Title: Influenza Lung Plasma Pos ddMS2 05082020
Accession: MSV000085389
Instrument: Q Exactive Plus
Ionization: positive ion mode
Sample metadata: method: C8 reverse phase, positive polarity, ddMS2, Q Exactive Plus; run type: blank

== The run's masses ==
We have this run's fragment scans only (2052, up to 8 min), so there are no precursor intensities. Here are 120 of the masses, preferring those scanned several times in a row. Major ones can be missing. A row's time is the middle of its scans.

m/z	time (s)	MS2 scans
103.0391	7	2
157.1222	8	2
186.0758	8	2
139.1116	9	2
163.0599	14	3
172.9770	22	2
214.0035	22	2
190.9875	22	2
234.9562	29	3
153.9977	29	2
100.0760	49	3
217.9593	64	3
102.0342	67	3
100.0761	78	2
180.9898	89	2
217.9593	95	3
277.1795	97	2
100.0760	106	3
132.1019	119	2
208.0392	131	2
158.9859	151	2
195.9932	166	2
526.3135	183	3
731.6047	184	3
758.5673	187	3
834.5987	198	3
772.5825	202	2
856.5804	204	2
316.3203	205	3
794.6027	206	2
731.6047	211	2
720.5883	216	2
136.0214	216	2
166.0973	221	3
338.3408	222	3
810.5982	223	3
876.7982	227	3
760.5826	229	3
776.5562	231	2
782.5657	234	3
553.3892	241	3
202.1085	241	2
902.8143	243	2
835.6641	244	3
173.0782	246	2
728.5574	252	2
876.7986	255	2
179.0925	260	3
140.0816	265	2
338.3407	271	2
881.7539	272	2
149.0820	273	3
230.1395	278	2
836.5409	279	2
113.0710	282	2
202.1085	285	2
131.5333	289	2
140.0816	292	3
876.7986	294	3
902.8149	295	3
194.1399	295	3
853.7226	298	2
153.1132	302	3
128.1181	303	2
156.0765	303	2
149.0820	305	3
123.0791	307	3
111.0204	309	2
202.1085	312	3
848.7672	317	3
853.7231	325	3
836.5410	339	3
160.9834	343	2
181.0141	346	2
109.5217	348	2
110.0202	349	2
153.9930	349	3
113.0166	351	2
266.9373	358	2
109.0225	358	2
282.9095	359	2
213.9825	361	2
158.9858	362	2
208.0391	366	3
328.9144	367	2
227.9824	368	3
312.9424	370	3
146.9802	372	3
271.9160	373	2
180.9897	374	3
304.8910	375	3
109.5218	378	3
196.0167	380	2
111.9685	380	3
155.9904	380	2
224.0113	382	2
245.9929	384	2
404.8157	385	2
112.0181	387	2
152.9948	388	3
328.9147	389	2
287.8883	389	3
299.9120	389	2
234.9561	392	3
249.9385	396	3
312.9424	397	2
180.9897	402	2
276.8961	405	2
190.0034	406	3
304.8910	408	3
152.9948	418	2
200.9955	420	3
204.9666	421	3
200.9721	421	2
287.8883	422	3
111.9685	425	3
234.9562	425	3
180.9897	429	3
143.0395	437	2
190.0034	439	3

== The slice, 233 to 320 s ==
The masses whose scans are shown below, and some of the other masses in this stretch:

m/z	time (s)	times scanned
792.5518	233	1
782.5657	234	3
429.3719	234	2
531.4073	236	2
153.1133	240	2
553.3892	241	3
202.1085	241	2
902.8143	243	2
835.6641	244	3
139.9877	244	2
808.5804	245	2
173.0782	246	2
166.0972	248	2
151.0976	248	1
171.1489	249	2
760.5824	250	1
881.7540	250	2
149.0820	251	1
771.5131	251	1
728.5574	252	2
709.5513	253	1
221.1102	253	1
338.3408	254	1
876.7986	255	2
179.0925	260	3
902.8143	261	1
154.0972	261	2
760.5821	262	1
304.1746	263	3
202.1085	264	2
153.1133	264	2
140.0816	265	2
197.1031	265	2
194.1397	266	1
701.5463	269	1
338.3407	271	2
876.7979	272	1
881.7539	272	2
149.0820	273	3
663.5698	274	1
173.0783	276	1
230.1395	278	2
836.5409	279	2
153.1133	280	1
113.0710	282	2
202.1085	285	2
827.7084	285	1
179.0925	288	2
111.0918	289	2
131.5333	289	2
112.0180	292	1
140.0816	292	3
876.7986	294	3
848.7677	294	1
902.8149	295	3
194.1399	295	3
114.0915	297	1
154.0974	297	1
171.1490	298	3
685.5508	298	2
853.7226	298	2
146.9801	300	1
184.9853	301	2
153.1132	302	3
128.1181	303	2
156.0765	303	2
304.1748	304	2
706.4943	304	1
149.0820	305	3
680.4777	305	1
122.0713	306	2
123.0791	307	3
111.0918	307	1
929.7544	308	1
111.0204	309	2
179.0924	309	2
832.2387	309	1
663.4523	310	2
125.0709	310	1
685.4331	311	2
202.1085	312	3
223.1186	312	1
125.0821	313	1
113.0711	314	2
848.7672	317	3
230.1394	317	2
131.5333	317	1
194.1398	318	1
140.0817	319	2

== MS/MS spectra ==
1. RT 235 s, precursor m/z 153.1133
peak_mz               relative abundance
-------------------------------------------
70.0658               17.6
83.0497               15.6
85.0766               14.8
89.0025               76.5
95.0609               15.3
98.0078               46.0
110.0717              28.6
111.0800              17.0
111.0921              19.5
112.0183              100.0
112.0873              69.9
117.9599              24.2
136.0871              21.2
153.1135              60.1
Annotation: Ion formula C7H13N4+; adduct and structure open.

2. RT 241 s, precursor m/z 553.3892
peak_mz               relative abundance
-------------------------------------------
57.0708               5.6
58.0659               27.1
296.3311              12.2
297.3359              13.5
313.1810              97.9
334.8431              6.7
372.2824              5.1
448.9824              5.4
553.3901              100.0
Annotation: Best ion formula, uncertain: C30H58NaO5S+. This scan alone may not settle the call. Estimated probability 0.68.
Structure candidates for C30H58O5S [M+Na]+, most likely first: Didodecyl 3,3'-sulphinylbispropionate, CCCCCCCCCCCCOC(=O)CC[S+]([O-])CCC(=O)OCCCCCCCCCCCC, p=24%; not listed, p=76%
Peak assignments: m/z 57.0708 C4H9+; m/z 313.1810 C15H30NaO3S+; m/z 553.3901 C30H58NaO5S+ precursor

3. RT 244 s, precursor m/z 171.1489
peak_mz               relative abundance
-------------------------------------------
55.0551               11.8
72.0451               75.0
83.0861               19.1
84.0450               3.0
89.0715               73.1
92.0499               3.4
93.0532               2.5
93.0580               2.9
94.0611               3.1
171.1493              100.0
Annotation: Ion C9H19N2O+, likely [M+H]+ of C9H18N2O; structure open. Estimated probability 0.89.
Structure candidates for C9H18N2O [M+H]+, most likely first: 3-Cyclohexyl-1,1-dimethylurea, CN(C)C(=O)NC1CCCCC1, p=28%; not listed, p=72%
Peak assignments: m/z 55.0551 C4H7+; m/z 72.0451 C3H6NO+ loss of C6H13N; m/z 83.0861 C6H11+ loss of C3H8N2O; m/z 89.0715 C3H9N2O+ loss of C6H10; m/z 92.0499 C6H6N+; m/z 171.1493 C9H19N2O+ precursor

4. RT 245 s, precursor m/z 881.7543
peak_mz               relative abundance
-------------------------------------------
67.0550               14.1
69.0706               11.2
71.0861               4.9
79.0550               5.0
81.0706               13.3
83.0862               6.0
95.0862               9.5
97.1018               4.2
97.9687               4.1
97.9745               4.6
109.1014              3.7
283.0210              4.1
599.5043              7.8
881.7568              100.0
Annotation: Low-mass fragments fit 109.1014 C8H13+, 97.1018 C7H13+, 95.0862 C7H11+, 83.0862 C6H11+, 81.0706 C6H9+, 79.0550 C6H7+, 71.0861 C5H11+, 69.0706 C5H9+, 67.0550 C5H7+. No confident formula. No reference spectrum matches.

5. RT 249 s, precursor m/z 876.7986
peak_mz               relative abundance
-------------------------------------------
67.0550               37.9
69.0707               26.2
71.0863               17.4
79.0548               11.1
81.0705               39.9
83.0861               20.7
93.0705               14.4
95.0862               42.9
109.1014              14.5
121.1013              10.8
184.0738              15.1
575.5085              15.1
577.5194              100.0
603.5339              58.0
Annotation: Lipid: TG 52:2 (C55H102O6, [M+NH4]+). Sum composition; the individual chains are not resolved.
Peak assignments: m/z 67.0550 C5H7+; m/z 69.0707 C5H9+; m/z 71.0863 C5H11+; m/z 79.0548 C6H7+; m/z 81.0705 C6H9+; m/z 83.0861 C6H11+; m/z 93.0705 C7H9+; m/z 95.0862 C7H11+; m/z 109.1014 C8H13+; m/z 121.1013 C9H13+; m/z 577.5194 C37H69O4+

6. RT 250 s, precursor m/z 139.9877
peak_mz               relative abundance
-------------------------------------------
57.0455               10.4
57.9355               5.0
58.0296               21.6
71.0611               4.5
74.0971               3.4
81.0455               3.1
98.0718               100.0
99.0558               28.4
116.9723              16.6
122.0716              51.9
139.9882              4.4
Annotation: No confident formula. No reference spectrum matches.

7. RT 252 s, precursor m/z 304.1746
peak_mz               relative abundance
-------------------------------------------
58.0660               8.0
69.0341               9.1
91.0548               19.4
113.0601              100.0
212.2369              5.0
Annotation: Likely C=C(C)C(=O)OCCOCCOCCOC(=O)C(=C)C (C14H22O6, [M+NH4]+). Estimated probability 0.75. Likely class: Carboxylic acids and derivatives.
Structure candidates for C14H22O6 [M+NH4]+, most likely first: C=C(C)C(=O)OCCOCCOCCOC(=O)C(=C)C, p=75%; not listed, p=25%
Peak assignments: m/z 69.0341 C4H5O+ from *C(=O)C(=C)C; m/z 91.0548 C7H7+; m/z 113.0601 C6H9O2+ from *CCOC(=O)C(=C)C

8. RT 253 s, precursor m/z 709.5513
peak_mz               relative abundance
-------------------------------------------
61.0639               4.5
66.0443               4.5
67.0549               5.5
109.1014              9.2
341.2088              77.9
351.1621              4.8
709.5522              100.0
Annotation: A weak lead: CE 20:5;O, C47H74O3, [M+Na]+. Another ion of the same compound would help confirm this. Estimated probability 0.59.
Peak assignments: m/z 67.0549 C5H7+; m/z 109.1014 C8H13+; m/z 341.2088 C20H30NaO3+; m/z 709.5522 C47H74NaO3+ precursor

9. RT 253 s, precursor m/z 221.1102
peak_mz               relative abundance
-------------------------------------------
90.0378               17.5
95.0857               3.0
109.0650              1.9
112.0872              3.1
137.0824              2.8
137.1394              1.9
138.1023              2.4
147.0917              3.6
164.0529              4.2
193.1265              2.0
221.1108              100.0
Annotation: Likely Xylazine, Cc1cccc(C)c1NC1=NCCCS1 (C12H16N2S, [M+H]+). Estimated probability 0.89. Likely class: Benzene and substituted derivatives.
Structure candidates for C12H16N2S [M+H]+, most likely first: Xylazine, Cc1cccc(C)c1NC1=NCCCS1, p=89%; not listed, p=11%
Peak assignments: m/z 90.0378 C3H8NS+; m/z 95.0857 C7H11+; m/z 147.0917 C9H11N2+ loss of C3H6S; m/z 164.0529 C9H10NS+ loss of C3H7N; m/z 221.1108 C12H17N2S+ precursor

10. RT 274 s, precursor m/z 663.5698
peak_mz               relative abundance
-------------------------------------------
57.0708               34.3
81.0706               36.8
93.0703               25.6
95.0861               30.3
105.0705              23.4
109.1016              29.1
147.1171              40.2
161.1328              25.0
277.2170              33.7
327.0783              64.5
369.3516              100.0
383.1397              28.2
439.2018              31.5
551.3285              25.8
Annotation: Ion C45H75O3+, likely [M+H]+ of C45H74O3; structure open. Estimated probability 0.89.
Structure candidates for C45H74O3 [M+H]+, most likely first: CCCCCCCc1ccc(CCCCCCC(=O)OC2CCC3(C)C(=CCC4C3CCC3(C)C(C(C)CCCC(C)C)CCC43)C2)o1, p=10%; CCCCCc1ccc(CCCCCCCCC(=O)OC2CCC3(C)C(=CCC4C3CCC3(C)C(C(C)CCCC(C)C)CCC43)C2)o1, p=5%; CCCCCc1oc(CCCCCCC(=O)OC2CCC3(C)C(=CCC4C3CCC3(C)C(C(C)CCCC(C)C)CCC43)C2)c(C)c1C, p=4%; not listed, p=81%
Peak assignments: m/z 57.0708 C4H9+; m/z 81.0706 C6H9+; m/z 93.0703 C7H9+; m/z 95.0861 C7H11+; m/z 105.0705 C8H9+; m/z 109.1016 C8H13+; m/z 147.1171 C11H15+; m/z 161.1328 C12H17+; m/z 277.2170 C18H29O2+; m/z 369.3516 C27H45+

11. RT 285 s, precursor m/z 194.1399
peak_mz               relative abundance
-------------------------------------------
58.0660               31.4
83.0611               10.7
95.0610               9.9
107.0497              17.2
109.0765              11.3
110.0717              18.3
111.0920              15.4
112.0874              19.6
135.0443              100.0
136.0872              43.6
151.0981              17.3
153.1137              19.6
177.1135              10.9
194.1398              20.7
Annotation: Best ion formula, uncertain: C9H16N5+. Estimated probability 0.83.
Peak assignments: m/z 58.0660 C3H8N+; m/z 83.0611 C4H7N2+; m/z 95.0610 C5H7N2+ loss of C4H9N3; m/z 109.0765 C6H9N2+ loss of C3H7N3; m/z 110.0717 C5H8N3+ loss of C4H8N2; m/z 111.0920 C6H11N2+ loss of C3H5N3; m/z 112.0874 C5H10N3+ loss of C4H6N2; m/z 136.0872 C7H10N3+ loss of C2H6N2; m/z 151.0981 C7H11N4+ loss of C2H5N; m/z 153.1137 C7H13N4+ loss of C2H3N; m/z 194.1398 C9H16N5+ precursor

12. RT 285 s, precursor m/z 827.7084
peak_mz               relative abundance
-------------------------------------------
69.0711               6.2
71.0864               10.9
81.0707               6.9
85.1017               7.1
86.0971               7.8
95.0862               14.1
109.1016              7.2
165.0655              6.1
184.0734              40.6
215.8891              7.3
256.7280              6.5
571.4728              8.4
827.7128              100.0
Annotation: Low-mass fragments fit 109.1016 C8H13+, 95.0862 C7H11+, 86.0971 C5H12N+, 85.1017 C6H13+, 81.0707 C6H9+, 71.0864 C5H11+. No confident formula. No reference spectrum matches.

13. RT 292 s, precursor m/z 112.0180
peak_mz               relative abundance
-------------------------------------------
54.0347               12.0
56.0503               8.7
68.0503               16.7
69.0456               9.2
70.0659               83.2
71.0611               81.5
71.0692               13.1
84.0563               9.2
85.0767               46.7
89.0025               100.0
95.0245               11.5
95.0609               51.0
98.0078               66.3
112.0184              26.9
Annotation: No confident formula. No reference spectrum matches.

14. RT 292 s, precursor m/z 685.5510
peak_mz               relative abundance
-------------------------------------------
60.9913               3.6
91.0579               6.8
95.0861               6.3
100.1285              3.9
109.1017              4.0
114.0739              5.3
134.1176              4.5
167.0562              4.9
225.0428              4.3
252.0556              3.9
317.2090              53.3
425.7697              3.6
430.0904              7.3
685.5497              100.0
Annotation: Low-mass fragments fit 134.1176 C6H16NO2+, 109.1017 C8H13+, 95.0861 C7H11+. No confident formula. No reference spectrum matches.

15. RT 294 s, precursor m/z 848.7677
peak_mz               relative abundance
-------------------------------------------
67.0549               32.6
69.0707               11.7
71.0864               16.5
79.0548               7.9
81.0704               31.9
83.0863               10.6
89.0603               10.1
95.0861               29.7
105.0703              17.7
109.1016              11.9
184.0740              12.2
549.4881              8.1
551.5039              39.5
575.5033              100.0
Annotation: Lipid: TG 50:2 (C53H98O6, [M+NH4]+). Sum composition; the individual chains are not resolved.
Peak assignments: m/z 67.0549 C5H7+; m/z 69.0707 C5H9+; m/z 71.0864 C5H11+; m/z 79.0548 C6H7+; m/z 81.0704 C6H9+; m/z 83.0863 C6H11+; m/z 95.0861 C7H11+; m/z 105.0703 C8H9+; m/z 109.1016 C8H13+; m/z 549.4881 C35H65O4+; m/z 551.5039 C35H67O4+

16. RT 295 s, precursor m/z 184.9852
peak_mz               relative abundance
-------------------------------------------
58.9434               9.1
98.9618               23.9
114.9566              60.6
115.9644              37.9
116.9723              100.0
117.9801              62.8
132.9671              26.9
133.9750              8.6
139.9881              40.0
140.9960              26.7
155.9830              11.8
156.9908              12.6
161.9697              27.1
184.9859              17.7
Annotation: Likely inorganic or metal-containing ion. Estimated probability 0.80.

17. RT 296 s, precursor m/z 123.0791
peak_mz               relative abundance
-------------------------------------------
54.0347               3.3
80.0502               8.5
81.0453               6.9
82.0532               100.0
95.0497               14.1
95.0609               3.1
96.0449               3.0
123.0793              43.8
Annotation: Low-mass fragments fit 95.0497 C6H7O+, 81.0453 C4H5N2+, 80.0502 C5H6N+. No confident formula. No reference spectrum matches.

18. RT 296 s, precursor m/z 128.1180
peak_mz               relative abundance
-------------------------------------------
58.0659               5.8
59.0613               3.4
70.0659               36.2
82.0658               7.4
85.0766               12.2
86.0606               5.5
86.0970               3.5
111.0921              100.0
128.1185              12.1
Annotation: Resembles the [M+H]+ spectrum of 1-Methylhistamine (Cn1cnc(CCN)c1, m/z 126.1026); the precursor differs by +H2. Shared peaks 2, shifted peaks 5. Likely C6H13N3, observed as [M+H]+. Treat the relationship as a lead only.
Peak assignments: m/z 58.0659 C3H8N+ loss of C3H6N2; m/z 70.0659 C4H8N+ loss of C2H6N2; m/z 82.0658 C5H8N+ loss of CH6N2; m/z 111.0921 C6H11N2+ loss of NH3; m/z 128.1185 C6H14N3+ precursor

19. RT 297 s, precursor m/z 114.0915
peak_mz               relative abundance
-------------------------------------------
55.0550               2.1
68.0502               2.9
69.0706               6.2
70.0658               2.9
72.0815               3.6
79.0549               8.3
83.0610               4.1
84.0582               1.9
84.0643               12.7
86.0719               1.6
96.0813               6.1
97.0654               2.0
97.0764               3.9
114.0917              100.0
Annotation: Ion formula C6H12NO+; adduct and structure open. Estimated probability 1.00.
Peak assignments: m/z 55.0550 C4H7+ loss of C2H5NO; m/z 68.0502 C4H6N+ loss of C2H6O; m/z 69.0706 C5H9+ loss of CH3NO; m/z 70.0658 C4H8N+ loss of C2H4O; m/z 72.0815 C4H10N+ loss of C2H2O; m/z 79.0549 C6H7+ loss of H2O + NH3; m/z 96.0813 C6H10N+ loss of H2O; m/z 97.0654 C6H9O+ loss of NH3; m/z 114.0917 C6H12NO+ precursor

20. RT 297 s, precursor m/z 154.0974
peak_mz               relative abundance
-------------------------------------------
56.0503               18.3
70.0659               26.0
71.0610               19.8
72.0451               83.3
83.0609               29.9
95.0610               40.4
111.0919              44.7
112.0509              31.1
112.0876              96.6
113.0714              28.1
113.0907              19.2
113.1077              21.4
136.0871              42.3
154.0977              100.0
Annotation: [M+H]+ of C7H11N3O; best candidate, uncertain: N-Acetylhistamine, CC(=O)NCCc1c[nH]cn1. Estimated probability 0.63.
Structure candidates for C7H11N3O [M+H]+, most likely first: N-Acetylhistamine, CC(=O)NCCc1c[nH]cn1, p=63%; not listed, p=37%
Peak assignments: m/z 56.0503 C3H6N+ loss of C4H6N2O; m/z 70.0659 C4H8N+ loss of C3H4N2O; m/z 71.0610 C3H7N2+ loss of C4H5NO; m/z 72.0451 C3H6NO+ loss of C4H6N2; m/z 83.0609 C4H7N2+ loss of C3H5NO; m/z 95.0610 C5H7N2+ loss of C2H5NO; m/z 111.0919 C6H11N2+ loss of HNCO; m/z 112.0509 C4H6N3O+ loss of C3H6; m/z 112.0876 C5H10N3+ loss of C2H2O; m/z 113.0714 C5H9N2O+ loss of C2H3N; m/z 136.0871 C7H10N3+ loss of H2O; m/z 154.0977 C7H12N3O+ precursor

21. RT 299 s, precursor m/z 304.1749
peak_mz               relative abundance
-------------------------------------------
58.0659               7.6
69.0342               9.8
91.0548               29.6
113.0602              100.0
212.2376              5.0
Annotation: Likely C=C(C)C(=O)OCCOCCOCCOC(=O)C(=C)C (C14H22O6, [M+NH4]+). Estimated probability 0.75.
Structure candidates for C14H22O6 [M+NH4]+, most likely first: C=C(C)C(=O)OCCOCCOCCOC(=O)C(=C)C, p=75%; not listed, p=25%
Peak assignments: m/z 69.0342 C4H5O+ from *C(=O)C(=C)C; m/z 91.0548 C7H7+; m/z 113.0602 C6H9O2+ from *CCOC(=O)C(=C)C

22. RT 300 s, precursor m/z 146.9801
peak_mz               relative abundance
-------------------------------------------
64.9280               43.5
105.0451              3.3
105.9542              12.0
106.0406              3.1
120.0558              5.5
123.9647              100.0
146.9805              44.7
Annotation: Reads as magnesium adduct ion (MgC2H4N2O2Cl+). Estimated probability 0.69.

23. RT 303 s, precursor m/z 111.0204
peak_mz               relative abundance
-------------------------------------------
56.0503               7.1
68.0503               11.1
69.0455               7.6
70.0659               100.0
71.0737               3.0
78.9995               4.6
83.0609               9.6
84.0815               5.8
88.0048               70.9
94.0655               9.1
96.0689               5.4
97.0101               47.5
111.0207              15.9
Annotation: No confident formula. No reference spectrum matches.

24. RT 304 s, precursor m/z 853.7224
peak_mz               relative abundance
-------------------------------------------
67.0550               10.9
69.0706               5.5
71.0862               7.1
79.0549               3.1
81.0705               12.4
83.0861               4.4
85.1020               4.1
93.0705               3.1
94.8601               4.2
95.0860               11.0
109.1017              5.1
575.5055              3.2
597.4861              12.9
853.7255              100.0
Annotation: Appears at about the same time as scan 15, and the two masses fit one molecule, C53H98O6, as [M+NH4]+ there and [M+Na]+ here. The ion is then C53H98NaO6+.
Peak assignments: m/z 67.0550 C5H7+; m/z 69.0706 C5H9+; m/z 71.0862 C5H11+; m/z 79.0549 C6H7+; m/z 81.0705 C6H9+; m/z 83.0861 C6H11+; m/z 85.1020 C6H13+; m/z 93.0705 C7H9+; m/z 95.0860 C7H11+; m/z 109.1017 C8H13+; m/z 597.4861 C37H66NaO4+; m/z 853.7255 C53H98NaO6+ precursor

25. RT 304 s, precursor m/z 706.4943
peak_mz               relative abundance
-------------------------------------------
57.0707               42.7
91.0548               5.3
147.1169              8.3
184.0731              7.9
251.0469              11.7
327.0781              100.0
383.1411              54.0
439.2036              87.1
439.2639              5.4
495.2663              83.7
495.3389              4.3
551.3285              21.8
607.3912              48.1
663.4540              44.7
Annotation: Low-mass fragments fit 147.1169 C11H15+, 91.0548 C7H7+, 57.0707 C4H9+. No confident formula. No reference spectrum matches.

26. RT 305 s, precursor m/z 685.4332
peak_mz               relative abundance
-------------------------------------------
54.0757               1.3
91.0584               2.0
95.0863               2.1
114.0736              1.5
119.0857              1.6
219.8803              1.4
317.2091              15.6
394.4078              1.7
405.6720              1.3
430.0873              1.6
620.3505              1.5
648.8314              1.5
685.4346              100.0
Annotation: Ion formula C42H63NaO4P+; adduct and structure open. Another ion of the same compound would help confirm this.

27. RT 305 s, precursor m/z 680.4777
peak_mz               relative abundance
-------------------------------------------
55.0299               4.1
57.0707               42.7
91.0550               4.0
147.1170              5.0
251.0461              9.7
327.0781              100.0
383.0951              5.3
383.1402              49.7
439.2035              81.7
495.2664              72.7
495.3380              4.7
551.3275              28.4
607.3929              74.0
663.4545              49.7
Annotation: Likely Tris(2,4-di-tert-butylphenyl)phosphate, CC(C)(C)c1ccc(OP(=O)(Oc2ccc(C(C)(C)C)cc2C(C)(C)C)Oc2ccc(C(C)(C)C)cc2C(C)(C)C)c(C(C)(C)C)c1 (C42H63O4P, [M+NH4]+). Estimated probability 0.71.
Structure candidates for C42H63O4P [M+NH4]+, most likely first: Tris(2,4-di-tert-butylphenyl)phosphate, CC(C)(C)c1ccc(OP(=O)(Oc2ccc(C(C)(C)C)cc2C(C)(C)C)Oc2ccc(C(C)(C)C)cc2C(C)(C)C)c(C(C)(C)C)c1, p=71%; not listed, p=29%
Peak assignments: m/z 57.0707 C4H9+ from *C(C)(C)C; m/z 91.0550 C7H7+; m/z 147.1170 C11H15+; m/z 327.0781 C18H16O4P+; m/z 439.2035 C26H32O4P+; m/z 495.2664 C30H40O4P+; m/z 607.3929 C38H56O4P+ loss of C4H11N; m/z 663.4545 C42H64O4P+ loss of NH3

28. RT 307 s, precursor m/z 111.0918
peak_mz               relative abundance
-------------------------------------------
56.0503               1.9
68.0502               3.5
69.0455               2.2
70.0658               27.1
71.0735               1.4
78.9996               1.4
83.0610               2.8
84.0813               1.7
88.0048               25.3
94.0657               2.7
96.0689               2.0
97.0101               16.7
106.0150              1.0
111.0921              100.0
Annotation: Appears at about the same time as scan 18, and together they fit one molecule, C6H13N3, as [M+H]+ there and [M+H-NH3]+ here. That would make the ion C6H11N2+.

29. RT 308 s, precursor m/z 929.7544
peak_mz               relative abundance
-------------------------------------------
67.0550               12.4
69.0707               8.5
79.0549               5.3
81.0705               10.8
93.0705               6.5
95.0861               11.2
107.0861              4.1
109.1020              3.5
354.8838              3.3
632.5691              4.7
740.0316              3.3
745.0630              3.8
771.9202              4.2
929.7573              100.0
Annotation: Best ion formula, uncertain: C59H102NaO6+.
Peak assignments: m/z 67.0550 C5H7+; m/z 69.0707 C5H9+; m/z 79.0549 C6H7+; m/z 81.0705 C6H9+; m/z 93.0705 C7H9+; m/z 95.0861 C7H11+; m/z 107.0861 C8H11+; m/z 109.1020 C8H13+; m/z 929.7573 C59H102NaO6+ precursor

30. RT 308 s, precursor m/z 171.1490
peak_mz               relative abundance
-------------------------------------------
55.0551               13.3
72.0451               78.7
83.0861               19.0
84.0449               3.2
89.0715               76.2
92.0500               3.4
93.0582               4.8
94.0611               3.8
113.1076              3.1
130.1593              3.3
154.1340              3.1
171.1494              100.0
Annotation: [M+H]+ of C9H18N2O; a weak lead is 3-Cyclohexyl-1,1-dimethylurea, CN(C)C(=O)NC1CCCCC1 or something close to it. Estimated probability 0.56.
Structure candidates for C9H18N2O [M+H]+, most likely first: 3-Cyclohexyl-1,1-dimethylurea, CN(C)C(=O)NC1CCCCC1, p=50%; not listed, p=50%
Peak assignments: m/z 55.0551 C4H7+; m/z 72.0451 C3H6NO+ loss of C6H13N; m/z 83.0861 C6H11+ loss of C3H8N2O; m/z 84.0449 C4H6NO+ loss of C5H13N; m/z 89.0715 C3H9N2O+ loss of C6H10; m/z 92.0500 C6H6N+; m/z 171.1494 C9H19N2O+ precursor

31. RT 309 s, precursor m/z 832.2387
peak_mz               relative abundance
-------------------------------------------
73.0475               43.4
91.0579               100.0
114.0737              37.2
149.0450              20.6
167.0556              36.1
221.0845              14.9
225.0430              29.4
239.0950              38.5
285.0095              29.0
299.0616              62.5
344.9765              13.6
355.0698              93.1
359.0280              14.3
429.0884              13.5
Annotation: Likely siloxane background ion. Estimated probability 0.95.

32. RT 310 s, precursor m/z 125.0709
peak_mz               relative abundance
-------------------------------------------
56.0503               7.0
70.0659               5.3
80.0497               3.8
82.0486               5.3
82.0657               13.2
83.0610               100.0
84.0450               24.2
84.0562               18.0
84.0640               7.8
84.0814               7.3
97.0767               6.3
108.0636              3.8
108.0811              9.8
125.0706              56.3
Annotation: Ion formula C6H9N2O+; adduct and structure open. Estimated probability 0.98.
Peak assignments: m/z 56.0503 C3H6N+ loss of C3H3NO; m/z 70.0659 C4H8N+ loss of C2HNO; m/z 82.0657 C5H8N+ loss of HNCO; m/z 83.0610 C4H7N2+ loss of C2H2O; m/z 84.0450 C4H6NO+ loss of C2H3N; m/z 97.0767 C5H9N2+ loss of CO; m/z 125.0706 C6H9N2O+ precursor

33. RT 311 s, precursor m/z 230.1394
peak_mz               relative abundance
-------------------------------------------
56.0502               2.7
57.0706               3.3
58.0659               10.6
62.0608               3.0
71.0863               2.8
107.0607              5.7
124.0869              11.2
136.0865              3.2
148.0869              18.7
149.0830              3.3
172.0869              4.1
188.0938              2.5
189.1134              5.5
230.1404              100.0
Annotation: Best ion formula, uncertain: C12H16N5+. Estimated probability 0.65.
Peak assignments: m/z 56.0502 C3H6N+; m/z 57.0706 C4H9+; m/z 58.0659 C3H8N+; m/z 71.0863 C5H11+; m/z 107.0607 C6H7N2+; m/z 124.0869 C6H10N3+; m/z 136.0865 C7H10N3+ loss of C5H6N2; m/z 148.0869 C8H10N3+ loss of C4H6N2; m/z 149.0830 C7H9N4+ loss of C5H7N; m/z 172.0869 C10H10N3+ loss of C2H6N2; m/z 188.0938 C9H10N5+ loss of C3H6; m/z 189.1134 C10H13N4+ loss of C2H3N; m/z 230.1404 C12H16N5+ precursor

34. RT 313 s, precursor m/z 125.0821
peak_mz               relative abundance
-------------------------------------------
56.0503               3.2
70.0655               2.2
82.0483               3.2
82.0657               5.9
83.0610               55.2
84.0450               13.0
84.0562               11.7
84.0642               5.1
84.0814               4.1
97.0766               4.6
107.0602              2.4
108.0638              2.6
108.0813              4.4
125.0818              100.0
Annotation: Low-mass fragments fit 108.0813 C7H10N+, 97.0766 C5H9N2+, 84.0814 C5H10N+, 84.0562 C3H6N3+, 84.0450 C4H6NO+, 83.0610 C4H7N2+, 82.0657 C5H8N+, 56.0503 C3H6N+. Commonly read as 84.0450 (glutamate or glutamine fragment), though other structures fit. Ranked ion formulas (unconfirmed): C5H9N4+ 0.33. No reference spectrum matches.

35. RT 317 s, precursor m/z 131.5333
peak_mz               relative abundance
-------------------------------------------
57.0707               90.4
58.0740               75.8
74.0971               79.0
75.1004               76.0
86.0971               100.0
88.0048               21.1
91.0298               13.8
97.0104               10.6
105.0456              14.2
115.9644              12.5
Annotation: No confident formula. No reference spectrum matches.

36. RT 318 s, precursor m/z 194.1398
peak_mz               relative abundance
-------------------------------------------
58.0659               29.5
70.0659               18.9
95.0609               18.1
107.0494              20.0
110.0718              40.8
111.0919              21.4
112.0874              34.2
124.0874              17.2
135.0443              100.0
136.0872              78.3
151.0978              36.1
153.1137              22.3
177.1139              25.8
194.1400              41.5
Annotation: Best ion formula, uncertain: C9H16N5+. Estimated probability 0.83.
Peak assignments: m/z 58.0659 C3H8N+; m/z 70.0659 C4H8N+; m/z 95.0609 C5H7N2+ loss of C4H9N3; m/z 110.0718 C5H8N3+ loss of C4H8N2; m/z 111.0919 C6H11N2+ loss of C3H5N3; m/z 112.0874 C5H10N3+ loss of C4H6N2; m/z 124.0874 C6H10N3+ loss of C3H6N2; m/z 136.0872 C7H10N3+ loss of C2H6N2; m/z 151.0978 C7H11N4+ loss of C2H5N; m/z 153.1137 C7H13N4+ loss of C2H3N; m/z 194.1400 C9H16N5+ precursor

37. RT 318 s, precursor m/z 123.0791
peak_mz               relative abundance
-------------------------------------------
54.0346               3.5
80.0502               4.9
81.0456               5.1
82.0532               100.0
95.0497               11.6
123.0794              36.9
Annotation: Low-mass fragments fit 95.0497 C6H7O+, 81.0456 C4H5N2+. No confident formula. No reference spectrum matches.

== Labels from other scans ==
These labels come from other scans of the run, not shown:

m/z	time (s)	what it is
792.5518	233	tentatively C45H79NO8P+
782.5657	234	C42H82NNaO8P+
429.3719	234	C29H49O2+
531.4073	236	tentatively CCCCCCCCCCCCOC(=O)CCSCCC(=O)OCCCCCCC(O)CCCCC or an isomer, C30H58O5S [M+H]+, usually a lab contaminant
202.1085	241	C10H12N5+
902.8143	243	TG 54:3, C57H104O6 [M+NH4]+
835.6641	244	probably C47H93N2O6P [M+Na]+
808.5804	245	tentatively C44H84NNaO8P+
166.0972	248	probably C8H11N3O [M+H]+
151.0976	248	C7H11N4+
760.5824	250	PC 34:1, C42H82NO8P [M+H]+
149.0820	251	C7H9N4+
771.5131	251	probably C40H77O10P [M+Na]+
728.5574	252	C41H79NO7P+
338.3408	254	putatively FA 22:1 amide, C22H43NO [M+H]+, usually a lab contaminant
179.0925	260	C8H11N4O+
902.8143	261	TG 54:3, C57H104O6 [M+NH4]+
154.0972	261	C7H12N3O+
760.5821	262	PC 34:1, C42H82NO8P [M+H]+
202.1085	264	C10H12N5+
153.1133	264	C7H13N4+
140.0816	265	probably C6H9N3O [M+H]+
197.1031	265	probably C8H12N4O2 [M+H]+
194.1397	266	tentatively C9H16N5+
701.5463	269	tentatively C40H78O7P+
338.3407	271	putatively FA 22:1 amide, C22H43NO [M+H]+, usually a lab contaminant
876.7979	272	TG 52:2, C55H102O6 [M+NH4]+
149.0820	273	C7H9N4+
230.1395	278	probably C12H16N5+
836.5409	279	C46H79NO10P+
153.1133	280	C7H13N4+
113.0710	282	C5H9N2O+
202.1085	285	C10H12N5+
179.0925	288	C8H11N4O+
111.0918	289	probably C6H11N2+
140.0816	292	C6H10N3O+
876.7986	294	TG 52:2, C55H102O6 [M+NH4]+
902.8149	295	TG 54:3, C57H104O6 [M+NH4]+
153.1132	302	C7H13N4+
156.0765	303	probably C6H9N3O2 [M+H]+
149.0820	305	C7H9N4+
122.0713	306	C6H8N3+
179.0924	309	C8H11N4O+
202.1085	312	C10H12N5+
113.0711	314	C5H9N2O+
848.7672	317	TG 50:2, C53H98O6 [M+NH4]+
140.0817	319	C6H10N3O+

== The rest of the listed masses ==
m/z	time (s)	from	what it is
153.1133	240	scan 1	probably C7H13N4+
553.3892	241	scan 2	tentatively C30H58NaO5S+
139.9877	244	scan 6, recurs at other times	unknown (perhaps background, or a peak's tail)
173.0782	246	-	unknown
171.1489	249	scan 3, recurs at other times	probably C9H18N2O [M+H]+ (perhaps background, or a peak's tail)
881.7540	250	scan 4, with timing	probably [M+Na]+ of the molecule that gives 876.7986 (TG 52:2)
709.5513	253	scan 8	tentatively CE 20:5;O, C47H74O3 [M+Na]+
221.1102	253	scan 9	likely Xylazine, C12H16N2S [M+H]+
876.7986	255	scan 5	TG 52:2, C55H102O6 [M+NH4]+
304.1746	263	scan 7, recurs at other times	likely C=C(C)C(=O)OCCOCCOCCOC(=O)C(=C)C, C14H22O6 [M+NH4]+, usually a lab contaminant (perhaps background, or a peak's tail)
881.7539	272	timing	probably [M+Na]+ of the molecule that gives 876.7979 (TG 52:2)
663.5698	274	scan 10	probably C45H74O3 [M+H]+
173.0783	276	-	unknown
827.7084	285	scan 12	unknown
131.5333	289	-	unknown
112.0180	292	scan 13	unknown
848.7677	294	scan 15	TG 50:2, C53H98O6 [M+NH4]+
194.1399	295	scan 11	tentatively C9H16N5+
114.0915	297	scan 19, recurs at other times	C6H12NO+ (perhaps background, or a peak's tail)
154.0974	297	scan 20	tentatively N-Acetylhistamine, C7H11N3O [M+H]+
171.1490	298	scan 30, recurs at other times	tentatively 3-Cyclohexyl-1,1-dimethylurea or an isomer, C9H18N2O [M+H]+ (perhaps background, or a peak's tail)
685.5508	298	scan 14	unknown
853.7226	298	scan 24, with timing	probably [M+Na]+ of the molecule that gives 848.7677 (TG 50:2)
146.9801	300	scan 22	probably a magnesium adduct ion
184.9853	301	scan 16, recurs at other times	probably an inorganic or metal-containing ion (perhaps background, or a peak's tail)
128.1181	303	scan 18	probably C6H13N3 [M+H]+
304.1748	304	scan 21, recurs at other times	likely C=C(C)C(=O)OCCOCCOCCOC(=O)C(=C)C, C14H22O6 [M+NH4]+, usually a lab contaminant (perhaps background, or a peak's tail)
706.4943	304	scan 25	unknown
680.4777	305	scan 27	likely Tris(2,4-di-tert-butylphenyl)phosphate, C42H63O4P [M+NH4]+, usually a lab contaminant
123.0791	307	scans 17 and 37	unknown
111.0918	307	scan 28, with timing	probably [M+H-NH3]+ of the molecule that gives 128.1181 (C6H13N3)
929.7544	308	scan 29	tentatively C59H102NaO6+
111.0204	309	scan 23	unknown
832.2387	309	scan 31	probably a siloxane background ion
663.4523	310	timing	probably [M+H]+ of the molecule that gives 680.4777 (likely Tris(2,4-di-tert-butylphenyl)phosphate), usually a lab contaminant
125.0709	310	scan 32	C6H9N2O+
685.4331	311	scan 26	probably C42H63NaO4P+
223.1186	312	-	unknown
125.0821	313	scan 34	unknown
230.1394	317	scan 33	tentatively C12H16N5+
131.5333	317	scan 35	unknown
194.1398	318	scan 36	tentatively C9H16N5+

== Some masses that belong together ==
- At 255 s, 2 masses probably come from one molecule, TG 52:2 (C55H102O6): 876.7986 [M+NH4]+ and 881.7540 [M+Na]+.
- At 272 s, 2 masses probably come from one molecule, TG 52:2 (C55H102O6): 876.7979 [M+NH4]+ and 881.7539 [M+Na]+.
- At 294 s, 2 masses probably come from one molecule, TG 50:2 (C53H98O6): 848.7677 [M+NH4]+ and 853.7226 [M+Na]+.
- At 303 s, 2 masses probably come from one molecule, C6H13N3: 128.1181 [M+H]+ and 111.0918 [M+H-NH3]+.
- At 305 s, 2 masses probably come from one molecule, likely Tris(2,4-di-tert-butylphenyl)phosphate (C42H63O4P), usually a lab contaminant: 680.4777 [M+NH4]+ and 663.4523 [M+H]+.